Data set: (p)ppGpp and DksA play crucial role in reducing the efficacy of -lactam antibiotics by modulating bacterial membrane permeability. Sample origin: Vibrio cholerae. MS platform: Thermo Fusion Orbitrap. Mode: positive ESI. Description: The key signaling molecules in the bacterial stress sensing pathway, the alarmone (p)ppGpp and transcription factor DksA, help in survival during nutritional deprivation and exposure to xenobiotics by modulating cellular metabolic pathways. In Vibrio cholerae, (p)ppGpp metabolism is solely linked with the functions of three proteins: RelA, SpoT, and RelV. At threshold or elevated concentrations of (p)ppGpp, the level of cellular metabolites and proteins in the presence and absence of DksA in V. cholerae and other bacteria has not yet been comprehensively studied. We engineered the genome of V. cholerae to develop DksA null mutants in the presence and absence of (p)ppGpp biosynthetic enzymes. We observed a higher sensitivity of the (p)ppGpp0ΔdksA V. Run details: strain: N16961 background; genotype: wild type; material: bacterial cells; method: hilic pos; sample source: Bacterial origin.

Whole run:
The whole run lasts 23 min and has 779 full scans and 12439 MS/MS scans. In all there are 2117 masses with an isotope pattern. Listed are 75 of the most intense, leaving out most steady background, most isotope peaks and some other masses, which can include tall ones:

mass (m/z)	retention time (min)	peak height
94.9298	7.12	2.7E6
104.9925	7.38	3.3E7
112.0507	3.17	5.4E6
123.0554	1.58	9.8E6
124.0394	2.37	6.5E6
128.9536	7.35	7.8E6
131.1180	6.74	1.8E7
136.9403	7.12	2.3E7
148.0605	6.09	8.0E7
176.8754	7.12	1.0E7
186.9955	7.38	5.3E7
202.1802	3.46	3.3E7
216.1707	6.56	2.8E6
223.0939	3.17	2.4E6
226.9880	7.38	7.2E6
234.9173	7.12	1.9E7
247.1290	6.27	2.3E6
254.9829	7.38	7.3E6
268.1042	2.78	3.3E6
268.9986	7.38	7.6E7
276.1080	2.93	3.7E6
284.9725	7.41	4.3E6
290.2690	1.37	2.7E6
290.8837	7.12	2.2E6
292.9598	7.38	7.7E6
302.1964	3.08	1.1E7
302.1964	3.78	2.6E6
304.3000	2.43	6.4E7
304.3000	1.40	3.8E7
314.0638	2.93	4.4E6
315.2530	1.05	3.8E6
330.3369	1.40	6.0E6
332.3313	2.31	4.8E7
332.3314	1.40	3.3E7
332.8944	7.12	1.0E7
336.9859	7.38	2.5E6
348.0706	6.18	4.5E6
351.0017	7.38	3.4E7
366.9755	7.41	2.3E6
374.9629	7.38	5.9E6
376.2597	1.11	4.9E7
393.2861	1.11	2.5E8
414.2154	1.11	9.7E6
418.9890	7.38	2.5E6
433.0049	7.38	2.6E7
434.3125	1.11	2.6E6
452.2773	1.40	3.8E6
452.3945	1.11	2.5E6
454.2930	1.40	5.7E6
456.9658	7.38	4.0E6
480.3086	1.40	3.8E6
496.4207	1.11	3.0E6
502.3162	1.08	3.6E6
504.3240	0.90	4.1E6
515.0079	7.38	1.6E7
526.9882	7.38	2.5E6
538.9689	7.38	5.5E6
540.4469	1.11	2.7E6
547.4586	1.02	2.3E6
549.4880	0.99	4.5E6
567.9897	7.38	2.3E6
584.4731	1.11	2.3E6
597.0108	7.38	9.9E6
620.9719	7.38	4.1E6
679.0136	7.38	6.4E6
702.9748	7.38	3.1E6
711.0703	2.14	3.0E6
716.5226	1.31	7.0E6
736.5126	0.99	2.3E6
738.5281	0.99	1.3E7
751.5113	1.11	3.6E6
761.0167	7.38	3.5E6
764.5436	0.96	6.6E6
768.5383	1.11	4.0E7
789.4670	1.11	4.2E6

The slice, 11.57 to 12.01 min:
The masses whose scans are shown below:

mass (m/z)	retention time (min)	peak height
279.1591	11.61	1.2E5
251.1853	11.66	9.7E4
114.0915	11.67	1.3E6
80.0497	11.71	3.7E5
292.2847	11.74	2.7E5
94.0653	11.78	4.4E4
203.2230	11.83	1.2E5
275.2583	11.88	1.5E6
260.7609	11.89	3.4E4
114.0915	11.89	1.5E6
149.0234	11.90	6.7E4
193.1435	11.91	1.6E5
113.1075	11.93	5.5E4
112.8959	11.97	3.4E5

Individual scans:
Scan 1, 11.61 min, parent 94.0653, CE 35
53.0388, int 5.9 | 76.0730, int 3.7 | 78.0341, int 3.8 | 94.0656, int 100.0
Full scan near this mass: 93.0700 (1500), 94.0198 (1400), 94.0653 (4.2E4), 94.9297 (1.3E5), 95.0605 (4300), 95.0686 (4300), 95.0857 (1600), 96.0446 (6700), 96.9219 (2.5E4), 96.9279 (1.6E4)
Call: Composition C6H8N+; not identified further. (p = 1.00).
Peak assignments: 94.0656 C6H8N+ (precursor) | 78.0341 C5H4N+ (CH4 lost) | 53.0388 C4H5+ (C2H3N lost)

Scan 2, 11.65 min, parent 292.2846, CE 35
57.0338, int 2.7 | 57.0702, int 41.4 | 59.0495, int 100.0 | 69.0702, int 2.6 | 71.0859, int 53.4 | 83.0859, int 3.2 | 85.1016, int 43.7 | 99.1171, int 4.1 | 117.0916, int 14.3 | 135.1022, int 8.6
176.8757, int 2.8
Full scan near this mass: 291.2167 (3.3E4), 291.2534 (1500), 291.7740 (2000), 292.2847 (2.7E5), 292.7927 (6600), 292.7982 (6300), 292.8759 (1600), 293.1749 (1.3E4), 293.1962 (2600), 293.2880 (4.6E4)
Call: Likely formula C16H34O3 ([M+NH4]+, ion C16H38NO3+). (p = 0.95).
Peak assignments: 135.1022 C6H15O3+ | 117.0916 C6H13O2+ | 99.1171 C7H15+ | 85.1016 C6H13+ | 71.0859 C5H11+ | 59.0495 C3H7O+ | 57.0702 C4H9+

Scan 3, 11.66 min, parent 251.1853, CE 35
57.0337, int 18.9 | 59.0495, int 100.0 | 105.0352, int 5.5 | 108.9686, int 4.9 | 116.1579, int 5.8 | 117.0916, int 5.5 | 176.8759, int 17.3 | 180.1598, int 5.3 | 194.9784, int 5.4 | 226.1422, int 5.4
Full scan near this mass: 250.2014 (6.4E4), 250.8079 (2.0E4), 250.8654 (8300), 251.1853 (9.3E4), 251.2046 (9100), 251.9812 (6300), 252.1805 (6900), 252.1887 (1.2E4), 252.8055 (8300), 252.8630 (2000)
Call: Composition C12H27O5+; not identified further. This ion alone may not settle the call. (p = 0.96).
Peak assignments: 117.0916 C6H13O2+ | 59.0495 C3H7O+ | 57.0337 C3H5O+

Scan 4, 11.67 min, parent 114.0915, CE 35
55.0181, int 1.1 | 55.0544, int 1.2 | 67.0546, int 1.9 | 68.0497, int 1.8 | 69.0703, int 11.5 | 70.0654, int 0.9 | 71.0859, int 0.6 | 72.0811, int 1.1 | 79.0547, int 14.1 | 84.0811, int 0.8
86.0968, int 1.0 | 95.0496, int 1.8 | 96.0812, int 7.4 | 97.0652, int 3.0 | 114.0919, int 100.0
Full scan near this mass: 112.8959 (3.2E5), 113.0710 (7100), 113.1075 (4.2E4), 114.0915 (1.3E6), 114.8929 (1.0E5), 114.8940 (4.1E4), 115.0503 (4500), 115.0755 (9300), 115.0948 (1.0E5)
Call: Composition C6H12NO+; not identified further. (p = 1.00).
Peak assignments: 114.0919 C6H12NO+ (precursor) | 97.0652 C6H9O+ (NH3 lost) | 96.0812 C6H10N+ (H2O lost) | 86.0968 C5H12N+ (CO lost) | 84.0811 C5H10N+ (CH2O lost) | 79.0547 C6H7+ (H2O + NH3 lost) | 72.0811 C4H10N+ (C2H2O lost) | 71.0859 C5H11+ (HNCO lost) | 70.0654 C4H8N+ (C2H4O lost) | 69.0703 C5H9+ (CH3NO lost) | 68.0497 C4H6N+ (C2H6O lost) | 67.0546 C5H7+ (CH5NO lost) | 55.0544 C4H7+ (C2H5NO lost) | 55.0181 C3H3O+ (C3H9N lost)

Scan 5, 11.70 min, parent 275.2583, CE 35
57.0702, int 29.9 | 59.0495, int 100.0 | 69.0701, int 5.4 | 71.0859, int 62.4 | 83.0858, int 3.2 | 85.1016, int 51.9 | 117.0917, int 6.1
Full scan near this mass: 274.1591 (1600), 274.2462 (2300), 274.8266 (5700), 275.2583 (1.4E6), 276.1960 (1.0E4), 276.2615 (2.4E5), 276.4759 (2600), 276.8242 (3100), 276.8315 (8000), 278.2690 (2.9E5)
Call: Likely formula C16H34O3 ([M+H]+, ion C16H35O3+). (p = 0.99).
Chance of each structure for C16H34O3 [M+H]+: 11% 1-(1-decoxypropan-2-yloxy)propan-2-ol, CCCCCCCCCCOCC(C)OCC(C)O | 8% CC(C)CCCC(C)CCOCC(C)OCC(C)O (in silico) | 81% none of these
Peak assignments: 117.0917 C6H13O2+ | 85.1016 C6H13+ | 71.0859 C5H11+ | 69.0701 C5H9+ | 59.0495 C3H7O+ | 57.0702 C4H9+

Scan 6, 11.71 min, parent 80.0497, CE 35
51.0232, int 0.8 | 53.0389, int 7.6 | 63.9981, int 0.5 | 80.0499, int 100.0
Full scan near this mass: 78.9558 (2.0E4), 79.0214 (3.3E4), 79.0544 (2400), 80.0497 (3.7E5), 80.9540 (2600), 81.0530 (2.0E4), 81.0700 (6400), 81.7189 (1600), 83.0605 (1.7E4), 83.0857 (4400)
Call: Composition C5H6N+; not identified further. Possibly formed in the source. (p = 1.00).
Peak assignments: 80.0499 C5H6N+ (precursor) | 53.0389 C4H5+ (HCN lost) | 51.0232 C4H3+ (CH3N lost)

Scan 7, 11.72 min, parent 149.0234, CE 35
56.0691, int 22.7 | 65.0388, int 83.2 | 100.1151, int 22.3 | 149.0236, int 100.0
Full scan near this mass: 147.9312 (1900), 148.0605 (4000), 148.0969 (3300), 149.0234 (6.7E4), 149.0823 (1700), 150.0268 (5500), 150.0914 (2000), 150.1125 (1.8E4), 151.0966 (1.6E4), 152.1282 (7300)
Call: Composition C8H5O3+; not identified further. (p = 1.00).
Peak assignments: 149.0236 C8H5O3+ (precursor) | 65.0388 C5H5+ (C3O3 lost)

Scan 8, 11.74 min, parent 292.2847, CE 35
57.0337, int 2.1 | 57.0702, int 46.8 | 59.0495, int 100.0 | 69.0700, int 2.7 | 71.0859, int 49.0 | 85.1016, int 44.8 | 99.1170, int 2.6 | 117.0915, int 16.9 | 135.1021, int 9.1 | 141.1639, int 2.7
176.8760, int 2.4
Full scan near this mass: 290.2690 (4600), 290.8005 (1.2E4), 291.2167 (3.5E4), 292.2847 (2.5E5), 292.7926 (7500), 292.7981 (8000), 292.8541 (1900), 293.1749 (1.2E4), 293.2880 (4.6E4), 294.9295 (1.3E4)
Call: Likely formula C16H34O3 ([M+NH4]+, ion C16H38NO3+). (p = 0.95).
Peak assignments: 135.1021 C6H15O3+ | 117.0915 C6H13O2+ | 85.1016 C6H13+ | 71.0859 C5H11+ | 59.0495 C3H7O+ | 57.0702 C4H9+

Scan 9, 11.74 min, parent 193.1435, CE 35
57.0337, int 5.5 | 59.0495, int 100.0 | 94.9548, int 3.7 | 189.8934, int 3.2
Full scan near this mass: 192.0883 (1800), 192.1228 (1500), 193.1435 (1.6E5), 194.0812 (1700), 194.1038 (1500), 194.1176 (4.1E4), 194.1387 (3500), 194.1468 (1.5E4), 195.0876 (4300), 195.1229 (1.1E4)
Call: Composition C9H21O4+; not identified further. (p = 0.98).
Peak assignments: 59.0495 C3H7O+ | 57.0337 C3H5O+

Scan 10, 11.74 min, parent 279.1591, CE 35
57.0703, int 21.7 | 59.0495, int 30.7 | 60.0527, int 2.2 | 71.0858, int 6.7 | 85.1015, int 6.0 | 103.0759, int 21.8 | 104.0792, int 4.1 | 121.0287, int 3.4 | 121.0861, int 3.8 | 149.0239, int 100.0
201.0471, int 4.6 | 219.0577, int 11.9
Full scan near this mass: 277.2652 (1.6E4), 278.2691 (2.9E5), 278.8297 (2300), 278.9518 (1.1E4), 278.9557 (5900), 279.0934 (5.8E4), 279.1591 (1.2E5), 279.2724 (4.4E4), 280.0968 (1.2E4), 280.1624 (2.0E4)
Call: Composition C16H23O4+; not identified further. (p = 1.00). Class: Benzene and substituted derivatives.
Chance of each structure for C16H22O4 [M+H]+: 15% Octyl hydrogen phthalate, CCCCCCCCOC(=O)c1ccccc1C(=O)O | 6% Diisobutyl phthalate, CC(C)COC(=O)c1ccccc1C(=O)OCC(C)C | 5% Dibutyl phthalate, CCCCOC(=O)c1ccccc1C(=O)OCCCC | 74% none of these
Peak assignments: 149.0239 C8H5O3+ | 103.0759 C5H11O2+ | 85.1015 C6H13+ | 71.0858 C5H11+ | 59.0495 C3H7O+ | 57.0703 C4H9+

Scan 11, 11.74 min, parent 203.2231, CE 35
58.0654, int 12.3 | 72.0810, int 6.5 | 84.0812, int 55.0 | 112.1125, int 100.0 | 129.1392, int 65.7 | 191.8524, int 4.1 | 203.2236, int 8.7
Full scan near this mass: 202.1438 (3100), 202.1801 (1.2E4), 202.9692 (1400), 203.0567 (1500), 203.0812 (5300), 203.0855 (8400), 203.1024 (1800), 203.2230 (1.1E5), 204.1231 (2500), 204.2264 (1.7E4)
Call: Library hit: Spermine; C10H26N4; [M+H]+; C(N)CCNCCCCNCCCN. (Organic nitrogen compounds / Organonitrogen compounds).
Peak assignments: 203.2236 C10H27N4+ (precursor) | 129.1392 C7H17N2+ (*CCCCNCCCN) | 84.0812 C5H10N+ | 72.0810 C4H10N+ | 58.0654 C3H8N+

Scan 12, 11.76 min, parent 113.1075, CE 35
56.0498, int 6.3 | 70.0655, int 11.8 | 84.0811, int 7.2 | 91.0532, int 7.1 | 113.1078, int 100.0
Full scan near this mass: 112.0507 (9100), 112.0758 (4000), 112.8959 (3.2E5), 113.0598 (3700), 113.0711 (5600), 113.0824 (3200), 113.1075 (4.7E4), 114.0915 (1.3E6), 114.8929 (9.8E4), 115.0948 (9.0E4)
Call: Likely formula C6H12N2 ([M+H]+, ion C6H13N2+). (p = 0.90).
Chance of each structure for C6H12N2 [M+H]+: 43% 1,4-Diazabicyclo[2.2.2]octane, C1CN2CCN1CC2 | 57% none of these
Peak assignments: 113.1078 C6H13N2+ (precursor) | 84.0811 C5H10N+ (CH3N lost) | 70.0655 C4H8N+ (C2H5N lost) | 56.0498 C3H6N+ (C3H7N lost)

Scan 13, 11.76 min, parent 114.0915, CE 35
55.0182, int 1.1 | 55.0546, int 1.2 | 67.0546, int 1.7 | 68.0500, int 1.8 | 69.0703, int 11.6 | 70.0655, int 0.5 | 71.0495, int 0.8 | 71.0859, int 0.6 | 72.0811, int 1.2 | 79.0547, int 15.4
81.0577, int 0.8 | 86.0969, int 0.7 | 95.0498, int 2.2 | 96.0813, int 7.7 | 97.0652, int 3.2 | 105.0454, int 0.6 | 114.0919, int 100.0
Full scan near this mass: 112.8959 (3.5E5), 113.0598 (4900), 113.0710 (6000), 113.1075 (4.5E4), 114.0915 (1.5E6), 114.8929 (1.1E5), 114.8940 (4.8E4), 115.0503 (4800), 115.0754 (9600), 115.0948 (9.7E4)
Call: Composition C6H12NO+; not identified further. (p = 1.00).
Peak assignments: 114.0919 C6H12NO+ (precursor) | 97.0652 C6H9O+ (NH3 lost) | 96.0813 C6H10N+ (H2O lost) | 86.0969 C5H12N+ (CO lost) | 79.0547 C6H7+ (H2O + NH3 lost) | 72.0811 C4H10N+ (C2H2O lost) | 71.0495 C4H7O+ (C2H5N lost) | 69.0703 C5H9+ (CH3NO lost) | 68.0500 C4H6N+ (C2H6O lost) | 67.0546 C5H7+ (CH5NO lost) | 55.0546 C4H7+ (C2H5NO lost) | 55.0182 C3H3O+ (C3H9N lost)

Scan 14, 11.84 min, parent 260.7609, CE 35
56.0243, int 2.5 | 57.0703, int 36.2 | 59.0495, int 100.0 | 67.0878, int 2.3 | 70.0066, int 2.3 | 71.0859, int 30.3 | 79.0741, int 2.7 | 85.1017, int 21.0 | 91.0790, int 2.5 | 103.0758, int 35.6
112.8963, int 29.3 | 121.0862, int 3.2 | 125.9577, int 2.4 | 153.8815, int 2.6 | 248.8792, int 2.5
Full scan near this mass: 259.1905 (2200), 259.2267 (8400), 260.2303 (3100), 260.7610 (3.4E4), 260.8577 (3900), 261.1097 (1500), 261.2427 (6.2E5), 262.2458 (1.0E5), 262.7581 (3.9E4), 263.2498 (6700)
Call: Small ions: 59.0495 C3H7O+, 57.0703 C4H9+. The spectrum may be mixed.

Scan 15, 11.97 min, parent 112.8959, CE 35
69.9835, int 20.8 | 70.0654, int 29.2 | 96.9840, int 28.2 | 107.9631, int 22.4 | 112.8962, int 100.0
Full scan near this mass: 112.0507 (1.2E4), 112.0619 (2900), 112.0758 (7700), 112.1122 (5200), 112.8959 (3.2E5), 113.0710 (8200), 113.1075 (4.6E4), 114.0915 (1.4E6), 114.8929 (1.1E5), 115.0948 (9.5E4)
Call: Likely inorganic or metal-containing ion. (p = 0.65)

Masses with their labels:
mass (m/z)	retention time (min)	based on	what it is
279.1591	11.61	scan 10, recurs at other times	C16H23O4+ (perhaps background, or a peak's tail)
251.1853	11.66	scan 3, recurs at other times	probably C12H27O5+ (perhaps background, or a peak's tail)
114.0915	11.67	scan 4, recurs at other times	C6H12NO+ (perhaps background, or a peak's tail)
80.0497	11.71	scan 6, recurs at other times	C5H6N+ (perhaps background, or a peak's tail)
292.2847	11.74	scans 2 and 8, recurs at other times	probably C16H34O3 [M+NH4]+ (perhaps background, or a peak's tail)
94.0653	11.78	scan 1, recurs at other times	C6H8N+ (perhaps background, or a peak's tail)
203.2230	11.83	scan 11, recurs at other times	putatively Spermine, C10H26N4 [M+H]+ (perhaps background, or a peak's tail)
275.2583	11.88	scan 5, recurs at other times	probably C16H34O3 [M+H]+ (perhaps background, or a peak's tail)
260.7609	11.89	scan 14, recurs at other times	unknown (perhaps background, or a peak's tail)
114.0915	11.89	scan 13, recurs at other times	C6H12NO+ (perhaps background, or a peak's tail)
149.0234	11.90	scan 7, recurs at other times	C8H5O3+ (perhaps background, or a peak's tail)
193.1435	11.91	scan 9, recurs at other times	C9H21O4+ (perhaps background, or a peak's tail)
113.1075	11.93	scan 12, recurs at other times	probably C6H12N2 [M+H]+ (perhaps background, or a peak's tail)
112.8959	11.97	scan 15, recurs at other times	probably an inorganic or metal-containing ion (perhaps background, or a peak's tail)